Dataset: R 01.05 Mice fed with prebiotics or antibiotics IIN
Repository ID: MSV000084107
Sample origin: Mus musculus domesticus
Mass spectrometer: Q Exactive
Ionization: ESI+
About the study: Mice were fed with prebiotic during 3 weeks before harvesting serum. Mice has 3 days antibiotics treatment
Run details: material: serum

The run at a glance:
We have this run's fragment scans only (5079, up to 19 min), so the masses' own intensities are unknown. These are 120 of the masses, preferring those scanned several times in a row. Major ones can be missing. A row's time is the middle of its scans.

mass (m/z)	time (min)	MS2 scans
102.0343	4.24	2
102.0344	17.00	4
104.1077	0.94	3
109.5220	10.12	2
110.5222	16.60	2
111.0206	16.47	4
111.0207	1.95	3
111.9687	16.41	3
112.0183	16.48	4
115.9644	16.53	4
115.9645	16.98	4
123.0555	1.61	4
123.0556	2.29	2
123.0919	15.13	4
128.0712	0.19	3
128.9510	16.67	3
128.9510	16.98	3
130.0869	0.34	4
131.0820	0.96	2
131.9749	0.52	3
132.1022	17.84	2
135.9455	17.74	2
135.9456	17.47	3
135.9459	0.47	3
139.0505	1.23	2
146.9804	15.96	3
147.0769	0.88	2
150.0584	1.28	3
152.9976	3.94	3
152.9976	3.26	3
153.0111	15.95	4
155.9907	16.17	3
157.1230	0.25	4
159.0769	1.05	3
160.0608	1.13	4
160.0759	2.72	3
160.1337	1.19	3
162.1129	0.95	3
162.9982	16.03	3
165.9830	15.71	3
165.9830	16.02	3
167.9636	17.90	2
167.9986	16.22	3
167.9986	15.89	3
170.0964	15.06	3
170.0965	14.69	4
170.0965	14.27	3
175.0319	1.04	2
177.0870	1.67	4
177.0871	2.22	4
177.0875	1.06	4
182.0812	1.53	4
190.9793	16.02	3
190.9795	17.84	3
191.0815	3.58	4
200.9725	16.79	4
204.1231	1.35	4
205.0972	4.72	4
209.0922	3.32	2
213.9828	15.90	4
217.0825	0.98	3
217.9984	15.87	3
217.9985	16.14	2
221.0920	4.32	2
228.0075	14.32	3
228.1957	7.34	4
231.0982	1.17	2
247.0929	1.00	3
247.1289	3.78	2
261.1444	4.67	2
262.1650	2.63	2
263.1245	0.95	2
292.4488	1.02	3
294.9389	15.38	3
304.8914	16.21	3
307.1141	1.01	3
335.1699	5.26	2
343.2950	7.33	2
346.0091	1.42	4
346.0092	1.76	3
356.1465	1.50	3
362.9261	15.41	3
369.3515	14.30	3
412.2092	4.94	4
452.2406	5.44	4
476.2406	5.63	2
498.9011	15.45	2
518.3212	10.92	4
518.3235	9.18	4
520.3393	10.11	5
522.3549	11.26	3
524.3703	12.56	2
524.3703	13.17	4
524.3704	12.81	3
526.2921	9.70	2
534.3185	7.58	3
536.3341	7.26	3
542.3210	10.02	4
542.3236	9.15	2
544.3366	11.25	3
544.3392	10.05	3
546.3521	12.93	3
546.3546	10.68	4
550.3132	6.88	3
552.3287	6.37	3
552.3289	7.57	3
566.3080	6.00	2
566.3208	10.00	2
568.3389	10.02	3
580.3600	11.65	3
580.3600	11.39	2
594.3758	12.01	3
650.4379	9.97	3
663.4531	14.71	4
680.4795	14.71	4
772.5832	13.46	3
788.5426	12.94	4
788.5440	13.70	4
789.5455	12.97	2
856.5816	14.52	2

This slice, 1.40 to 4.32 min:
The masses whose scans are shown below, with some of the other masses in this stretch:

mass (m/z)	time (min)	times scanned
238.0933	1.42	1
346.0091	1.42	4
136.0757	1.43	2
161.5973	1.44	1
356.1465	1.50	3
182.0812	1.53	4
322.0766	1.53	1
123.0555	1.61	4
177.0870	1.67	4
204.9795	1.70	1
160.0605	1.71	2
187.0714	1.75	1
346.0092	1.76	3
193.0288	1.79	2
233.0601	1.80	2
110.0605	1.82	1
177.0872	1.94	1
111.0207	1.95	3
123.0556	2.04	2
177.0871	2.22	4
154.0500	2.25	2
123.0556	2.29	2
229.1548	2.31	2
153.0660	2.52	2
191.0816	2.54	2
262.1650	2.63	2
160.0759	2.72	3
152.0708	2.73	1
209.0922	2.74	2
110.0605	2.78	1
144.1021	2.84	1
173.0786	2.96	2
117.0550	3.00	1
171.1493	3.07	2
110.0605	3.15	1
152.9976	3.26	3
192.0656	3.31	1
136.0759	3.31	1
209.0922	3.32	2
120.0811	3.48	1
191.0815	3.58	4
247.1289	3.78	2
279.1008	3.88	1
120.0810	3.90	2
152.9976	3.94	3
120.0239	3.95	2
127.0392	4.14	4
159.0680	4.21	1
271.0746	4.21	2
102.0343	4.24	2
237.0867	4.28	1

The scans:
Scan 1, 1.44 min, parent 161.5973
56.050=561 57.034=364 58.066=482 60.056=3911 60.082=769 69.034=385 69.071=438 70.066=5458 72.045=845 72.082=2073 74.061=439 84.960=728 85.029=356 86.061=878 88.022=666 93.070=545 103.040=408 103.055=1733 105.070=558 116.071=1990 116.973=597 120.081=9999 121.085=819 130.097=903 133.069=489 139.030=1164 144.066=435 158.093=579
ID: Unassigned.

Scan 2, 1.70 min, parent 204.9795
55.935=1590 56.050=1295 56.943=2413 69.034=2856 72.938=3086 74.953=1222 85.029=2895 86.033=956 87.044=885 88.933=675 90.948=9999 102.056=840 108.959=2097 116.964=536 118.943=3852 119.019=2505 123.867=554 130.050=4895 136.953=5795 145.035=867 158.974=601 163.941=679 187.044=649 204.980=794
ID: Reads as inorganic or metal-containing ion.

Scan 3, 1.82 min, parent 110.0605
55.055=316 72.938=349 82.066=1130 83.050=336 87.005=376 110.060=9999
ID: Likely formula C6H7NO ([M+H]+, ion C6H8NO+).
Assigned peaks: 55.055: C4H7+ (C2HNO lost) | 82.066: C5H8N+ (CO lost) | 83.050: C5H7O+ (HCN lost) | 110.060: precursor

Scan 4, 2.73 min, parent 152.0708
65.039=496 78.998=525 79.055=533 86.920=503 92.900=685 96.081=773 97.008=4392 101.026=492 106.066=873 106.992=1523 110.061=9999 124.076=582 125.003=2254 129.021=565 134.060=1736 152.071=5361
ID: [M+H]+ of C8H9NO2; a weak lead is Acetaminophen, CC(=O)Nc1ccc(O)cc1 or something close to it.
Structure candidates for C8H9NO2 [M+H]+, most likely first: Acetaminophen, CC(=O)Nc1ccc(O)cc1 42% | other 58%
Assigned peaks: 65.039: C5H5+ (C3H5NO2 lost) | 79.055: C6H7+ (C2H3NO2 lost) | 96.081: C6H10N+ (C2O2 lost) | 106.066: C7H8N+ (CH2O2 lost) | 110.061: C6H8NO+ (C2H2O lost) | 124.076: C7H10NO+ (CO lost) | 134.060: C8H8NO+ (H2O lost) | 152.071: precursor

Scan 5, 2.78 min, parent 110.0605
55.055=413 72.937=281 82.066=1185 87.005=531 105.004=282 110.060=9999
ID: Composition C6H8NO+; not identified further. May be an in-source fragment.
Assigned peaks: 55.055: C4H7+ (C2HNO lost) | 82.066: C5H8N+ (CO lost) | 110.060: precursor

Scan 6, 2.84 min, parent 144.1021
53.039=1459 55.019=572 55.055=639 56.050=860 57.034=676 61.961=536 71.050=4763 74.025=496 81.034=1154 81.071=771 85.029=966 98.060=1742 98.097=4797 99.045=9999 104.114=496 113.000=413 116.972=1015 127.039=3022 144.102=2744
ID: Composition C7H14NO2+; not identified further.
Assigned peaks: 53.039: C4H5+ (C3H9NO2 lost) | 55.019: C3H3O+ (C4H11NO lost) | 55.055: C4H7+ (C3H7NO2 lost) | 56.050: C3H6N+ (C4H8O2 lost) | 57.034: C3H5O+ (C4H9NO lost) | 71.050: C4H7O+ (C3H7NO lost) | 74.025: C2H4NO2+ (C5H10 lost) | 81.034: C5H5O+ | 81.071: C6H9+ (CH5NO2 lost) | 85.029: C4H5O2+ (C3H9N lost) | 98.060: C5H8NO+ (C2H6O lost) | 98.097: C6H12N+ (CH2O2 lost) | 99.045: C5H7O2+ (C2H7N lost) | 144.102: precursor

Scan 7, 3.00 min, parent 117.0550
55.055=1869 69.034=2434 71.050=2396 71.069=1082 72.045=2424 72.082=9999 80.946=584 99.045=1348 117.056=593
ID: Likely formula C5H8O3 ([M+H]+, ion C5H9O3+). Some main peaks are unassigned, so the spectrum may be mixed.

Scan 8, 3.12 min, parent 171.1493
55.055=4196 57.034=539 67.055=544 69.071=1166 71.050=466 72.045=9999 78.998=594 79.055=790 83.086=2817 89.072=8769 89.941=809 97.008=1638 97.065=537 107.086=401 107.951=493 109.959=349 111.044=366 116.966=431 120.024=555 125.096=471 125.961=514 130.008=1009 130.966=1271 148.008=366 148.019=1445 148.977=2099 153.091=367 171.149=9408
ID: Likely formula C9H18N2O ([M+H]+, ion C9H19N2O+).
Structure candidates for C9H18N2O [M+H]+, most likely first: 3-Cyclohexyl-1,1-dimethylurea, CN(C)C(=O)NC1CCCCC1 37% | other 63%
Assigned peaks: 55.055: C4H7+ | 57.034: C3H5O+ | 67.055: C5H7+ | 69.071: C5H9+ | 71.050: C4H7O+ | 72.045: C3H6NO+ (C6H13N lost) | 79.055: C6H7+ | 83.086: C6H11+ (C3H8N2O lost) | 89.072: C3H9N2O+ (C6H10 lost) | 97.065: C6H9O+ (C3H10N2 lost) | 107.086: C8H11+ | 125.096: C8H13O+ (CH6N2 lost) | 171.149: precursor

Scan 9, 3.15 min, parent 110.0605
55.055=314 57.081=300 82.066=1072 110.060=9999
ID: Likely formula C6H7NO ([M+H]+, ion C6H8NO+). This scan alone may not settle the call.
Structure candidates for C6H7NO [M+H]+, most likely first: Cn1cccc1C=O 13% | 5-methyl-2-methylidene-1H-pyrrol-3-one, C=C1NC(C)=CC1=O 6% | 6-Methyl-3-hydroxypyridine, Cc1ccc(O)cn1 4% | 2-methyl-1,3-oxazepine, CC1=NC=CC=CO1 4% | 5,6-dihydro-4H-furo[2,3-b]pyrrole, c1cc2c(o1)NCC2 3% | other 70%
Assigned peaks: 55.055: C4H7+ (C2HNO lost) | 82.066: C5H8N+ (CO lost) | 110.060: precursor

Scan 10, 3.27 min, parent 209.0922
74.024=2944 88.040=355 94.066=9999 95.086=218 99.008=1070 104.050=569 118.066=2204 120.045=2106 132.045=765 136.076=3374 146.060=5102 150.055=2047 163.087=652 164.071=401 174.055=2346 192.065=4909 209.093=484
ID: Putatively Kynurenine (C10H12N2O3, [M+H]+): c1ccc(N)c(C(=O)CC(N)C(=O)O)c1.
Assigned peaks: 74.024: C2H4NO2+ | 88.040: C3H6NO2+ | 94.066: C6H8N+ (piece *c1ccccc1N) | 99.008: C4H3O3+ | 104.050: C7H6N+ | 118.066: C8H8N+ (C2H5NO3 lost) | 120.045: C7H6NO+ (piece *C(=O)c1ccccc1N) | 132.045: C8H6NO+ (C2H7NO2 lost) | 136.076: C8H10NO+ (piece *CC(=O)c1ccccc1N) | 146.060: C9H8NO+ (CH5NO2 lost) | 150.055: C8H8NO2+ (C2H5NO lost) | 163.087: C9H11N2O+ (CH2O2 lost) | 164.071: C9H10NO2+ (CH3NO lost) | 174.055: C10H8NO2+ (H2O + NH3 lost) | 192.065: C10H10NO3+ (NH3 lost) | 209.093: precursor

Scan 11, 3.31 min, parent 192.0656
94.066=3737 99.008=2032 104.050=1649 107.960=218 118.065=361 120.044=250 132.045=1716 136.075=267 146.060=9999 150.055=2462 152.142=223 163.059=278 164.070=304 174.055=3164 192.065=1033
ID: Appears at about the same time as scan 10, and the two masses fit one molecule, C10H12N2O3, as [M+H]+ there and [M+H-NH3]+ here. The ion is then C10H10NO3+.
Assigned peaks: 94.066: C6H8N+ (C4H2O3 lost) | 99.008: C4H3O3+ (C6H7N lost) | 104.050: C7H6N+ (C3H4O3 lost) | 132.045: C8H6NO+ (C2H4O2 lost) | 146.060: C9H8NO+ (CH2O2 lost) | 150.055: C8H8NO2+ (C2H2O lost) | 174.055: C10H8NO2+ (H2O lost) | 192.065: precursor

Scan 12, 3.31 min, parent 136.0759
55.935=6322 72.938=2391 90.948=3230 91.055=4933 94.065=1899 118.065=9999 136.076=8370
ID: Composition C8H10NO+; not identified further. May be an in-source fragment.
Assigned peaks: 91.055: C7H7+ (CH3NO lost) | 94.065: C6H8N+ (C2H2O lost) | 118.065: C8H8N+ (H2O lost) | 136.076: precursor

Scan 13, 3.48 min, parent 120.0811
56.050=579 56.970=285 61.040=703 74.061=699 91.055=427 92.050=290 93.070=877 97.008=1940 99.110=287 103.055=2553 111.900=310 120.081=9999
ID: Composition C8H10N+; not identified further.
Assigned peaks: 56.050: C3H6N+ (C5H4 lost) | 91.055: C7H7+ (CH3N lost) | 92.050: C6H6N+ (C2H4 lost) | 93.070: C7H9+ (HCN lost) | 103.055: C8H7+ (NH3 lost) | 120.081: precursor

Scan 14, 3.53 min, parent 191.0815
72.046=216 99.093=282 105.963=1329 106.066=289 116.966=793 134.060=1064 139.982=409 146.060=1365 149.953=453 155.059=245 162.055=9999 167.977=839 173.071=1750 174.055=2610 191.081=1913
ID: Composition C10H11N2O2+; not identified further.
Assigned peaks: 134.060: C8H8NO+ (C2H3NO lost) | 146.060: C9H8NO+ (CH3NO lost) | 162.055: C9H8NO2+ (CH3N lost) | 173.071: C10H9N2O+ (H2O lost) | 174.055: C10H8NO2+ (NH3 lost) | 191.081: precursor

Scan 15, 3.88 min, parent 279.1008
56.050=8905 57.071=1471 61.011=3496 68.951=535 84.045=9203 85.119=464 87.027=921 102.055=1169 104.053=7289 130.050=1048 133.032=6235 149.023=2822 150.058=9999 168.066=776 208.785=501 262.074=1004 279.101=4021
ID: [M+H]+ of gamma-Glutamylmethionine (C10H18N2O5S); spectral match. CSCCC(N=C(O)CCC(N)C(=O)O)C(=O)O.
Assigned peaks: 56.050: C3H6N+ | 61.011: C2H5S+ | 84.045: C4H6NO+ | 87.027: C4H7S+ | 102.055: C4H8NO2+ (piece *CCC(N)C(=O)O) | 104.053: C4H10NS+ | 130.050: C5H8NO3+ | 133.032: C5H9O2S+ (piece *C(CCSC)C(=O)O) | 149.023: C8H5O3+ | 150.058: C5H12NO2S+ | 168.066: C8H10NO3+ | 279.101: precursor

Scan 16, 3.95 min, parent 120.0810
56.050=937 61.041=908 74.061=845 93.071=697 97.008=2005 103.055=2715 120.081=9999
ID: Composition C8H10N+; not identified further.
Assigned peaks: 56.050: C3H6N+ (C5H4 lost) | 93.071: C7H9+ (HCN lost) | 103.055: C8H7+ (NH3 lost) | 120.081: precursor

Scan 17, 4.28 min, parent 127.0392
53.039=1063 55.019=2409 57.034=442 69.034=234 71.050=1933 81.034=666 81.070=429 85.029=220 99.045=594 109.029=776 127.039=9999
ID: Composition C6H7O3+; not identified further.
Assigned peaks: 53.039: C4H5+ (C2H2O3 lost) | 55.019: C3H3O+ (C3H4O2 lost) | 57.034: C3H5O+ (C3H2O2 lost) | 69.034: C4H5O+ (C2H2O2 lost) | 71.050: C4H7O+ (C2O2 lost) | 81.034: C5H5O+ (CH2O2 lost) | 85.029: C4H5O2+ (C2H2O lost) | 99.045: C5H7O2+ (CO lost) | 109.029: C6H5O2+ (H2O lost) | 127.039: precursor

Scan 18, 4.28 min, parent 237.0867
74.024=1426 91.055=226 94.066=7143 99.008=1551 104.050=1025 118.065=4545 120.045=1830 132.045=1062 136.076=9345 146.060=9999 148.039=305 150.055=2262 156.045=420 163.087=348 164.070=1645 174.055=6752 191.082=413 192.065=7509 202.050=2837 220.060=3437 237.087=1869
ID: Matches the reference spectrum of Formylkynurenine. Formula C11H12N2O4, ion [M+H]+, structure c1(NC=O)ccccc1C(=O)CC(N)C(=O)O.
Assigned peaks: 74.024: C2H4NO2+ | 91.055: C7H7+ | 94.066: C6H8N+ | 99.008: C4H3O3+ | 104.050: C7H6N+ | 118.065: C8H8N+ | 120.045: C7H6NO+ (piece *c1ccccc1NC=O) | 132.045: C8H6NO+ | 136.076: C8H10NO+ | 146.060: C9H8NO+ (C2H5NO3 lost) | 148.039: C8H6NO2+ (piece *C(=O)c1ccccc1NC=O) | 150.055: C8H8NO2+ (piece *C(=O)c1ccccc1NC=O) | 156.045: C10H6NO+ | 163.087: C9H11N2O+ (C2H2O3 lost) | 164.070: C9H10NO2+ (piece *CC(=O)c1ccccc1NC=O) | 174.055: C10H8NO2+ (CH5NO2 lost) | 191.082: C10H11N2O2+ (CH2O2 lost) | 192.065: C10H10NO3+ (CH3NO lost) | 202.050: C11H8NO3+ (H2O + NH3 lost) | 220.060: C11H10NO4+ (NH3 lost) | 237.087: precursor

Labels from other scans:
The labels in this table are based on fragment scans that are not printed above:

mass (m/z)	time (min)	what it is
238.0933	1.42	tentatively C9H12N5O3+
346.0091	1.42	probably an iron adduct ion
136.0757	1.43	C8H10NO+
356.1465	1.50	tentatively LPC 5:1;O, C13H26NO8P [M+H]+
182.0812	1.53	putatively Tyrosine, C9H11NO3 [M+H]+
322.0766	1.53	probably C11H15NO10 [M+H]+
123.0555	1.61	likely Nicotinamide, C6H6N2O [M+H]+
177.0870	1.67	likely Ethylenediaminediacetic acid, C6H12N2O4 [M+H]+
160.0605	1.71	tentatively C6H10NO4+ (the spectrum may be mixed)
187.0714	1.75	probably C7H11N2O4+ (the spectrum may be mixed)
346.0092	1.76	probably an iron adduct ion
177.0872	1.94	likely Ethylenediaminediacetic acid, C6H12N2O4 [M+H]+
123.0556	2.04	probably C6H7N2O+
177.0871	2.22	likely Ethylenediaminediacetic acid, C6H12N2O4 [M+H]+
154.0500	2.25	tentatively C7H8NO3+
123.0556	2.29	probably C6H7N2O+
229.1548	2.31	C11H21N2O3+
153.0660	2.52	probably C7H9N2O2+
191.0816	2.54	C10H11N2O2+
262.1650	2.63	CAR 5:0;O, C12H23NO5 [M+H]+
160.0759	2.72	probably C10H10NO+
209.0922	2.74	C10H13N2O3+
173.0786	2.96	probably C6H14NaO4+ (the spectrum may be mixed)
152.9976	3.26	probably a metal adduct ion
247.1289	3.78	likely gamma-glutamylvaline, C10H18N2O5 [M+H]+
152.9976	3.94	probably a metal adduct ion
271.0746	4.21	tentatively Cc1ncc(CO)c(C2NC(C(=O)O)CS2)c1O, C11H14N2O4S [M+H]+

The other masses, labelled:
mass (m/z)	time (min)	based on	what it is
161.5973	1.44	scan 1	no label
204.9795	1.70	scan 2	probably an inorganic or metal-containing ion
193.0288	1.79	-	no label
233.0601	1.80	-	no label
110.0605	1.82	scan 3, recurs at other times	probably C6H7NO [M+H]+ (perhaps background, or a peak's tail)
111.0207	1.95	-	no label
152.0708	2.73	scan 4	tentatively Acetaminophen or an isomer, C8H9NO2 [M+H]+
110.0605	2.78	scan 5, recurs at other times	C6H8NO+ (perhaps background, or a peak's tail)
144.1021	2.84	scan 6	C7H14NO2+
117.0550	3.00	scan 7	probably C5H8O3 [M+H]+ (the spectrum may be mixed)
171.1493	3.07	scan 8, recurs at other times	probably C9H18N2O [M+H]+ (perhaps background, or a peak's tail)
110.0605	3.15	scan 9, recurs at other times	probably C6H7NO [M+H]+ (perhaps background, or a peak's tail)
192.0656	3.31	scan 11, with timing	probably [M+H-NH3]+ of the molecule that gives 209.0922 (putatively Kynurenine)
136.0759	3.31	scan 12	C8H10NO+
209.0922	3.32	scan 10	putatively Kynurenine, C10H12N2O3 [M+H]+
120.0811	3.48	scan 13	C8H10N+
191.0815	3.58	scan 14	C10H11N2O2+
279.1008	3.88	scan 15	putatively gamma-Glutamylmethionine, C10H18N2O5S [M+H]+
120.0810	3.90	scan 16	C8H10N+
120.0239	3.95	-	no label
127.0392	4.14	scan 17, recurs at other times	C6H7O3+ (perhaps background, or a peak's tail)
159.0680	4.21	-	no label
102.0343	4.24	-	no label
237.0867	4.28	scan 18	putatively Formylkynurenine, C11H12N2O4 [M+H]+

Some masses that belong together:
- At 3.32 min, 2 masses probably come from one molecule, putatively Kynurenine (C10H12N2O3): 209.0922 [M+H]+ and 192.0656 [M+H-NH3]+.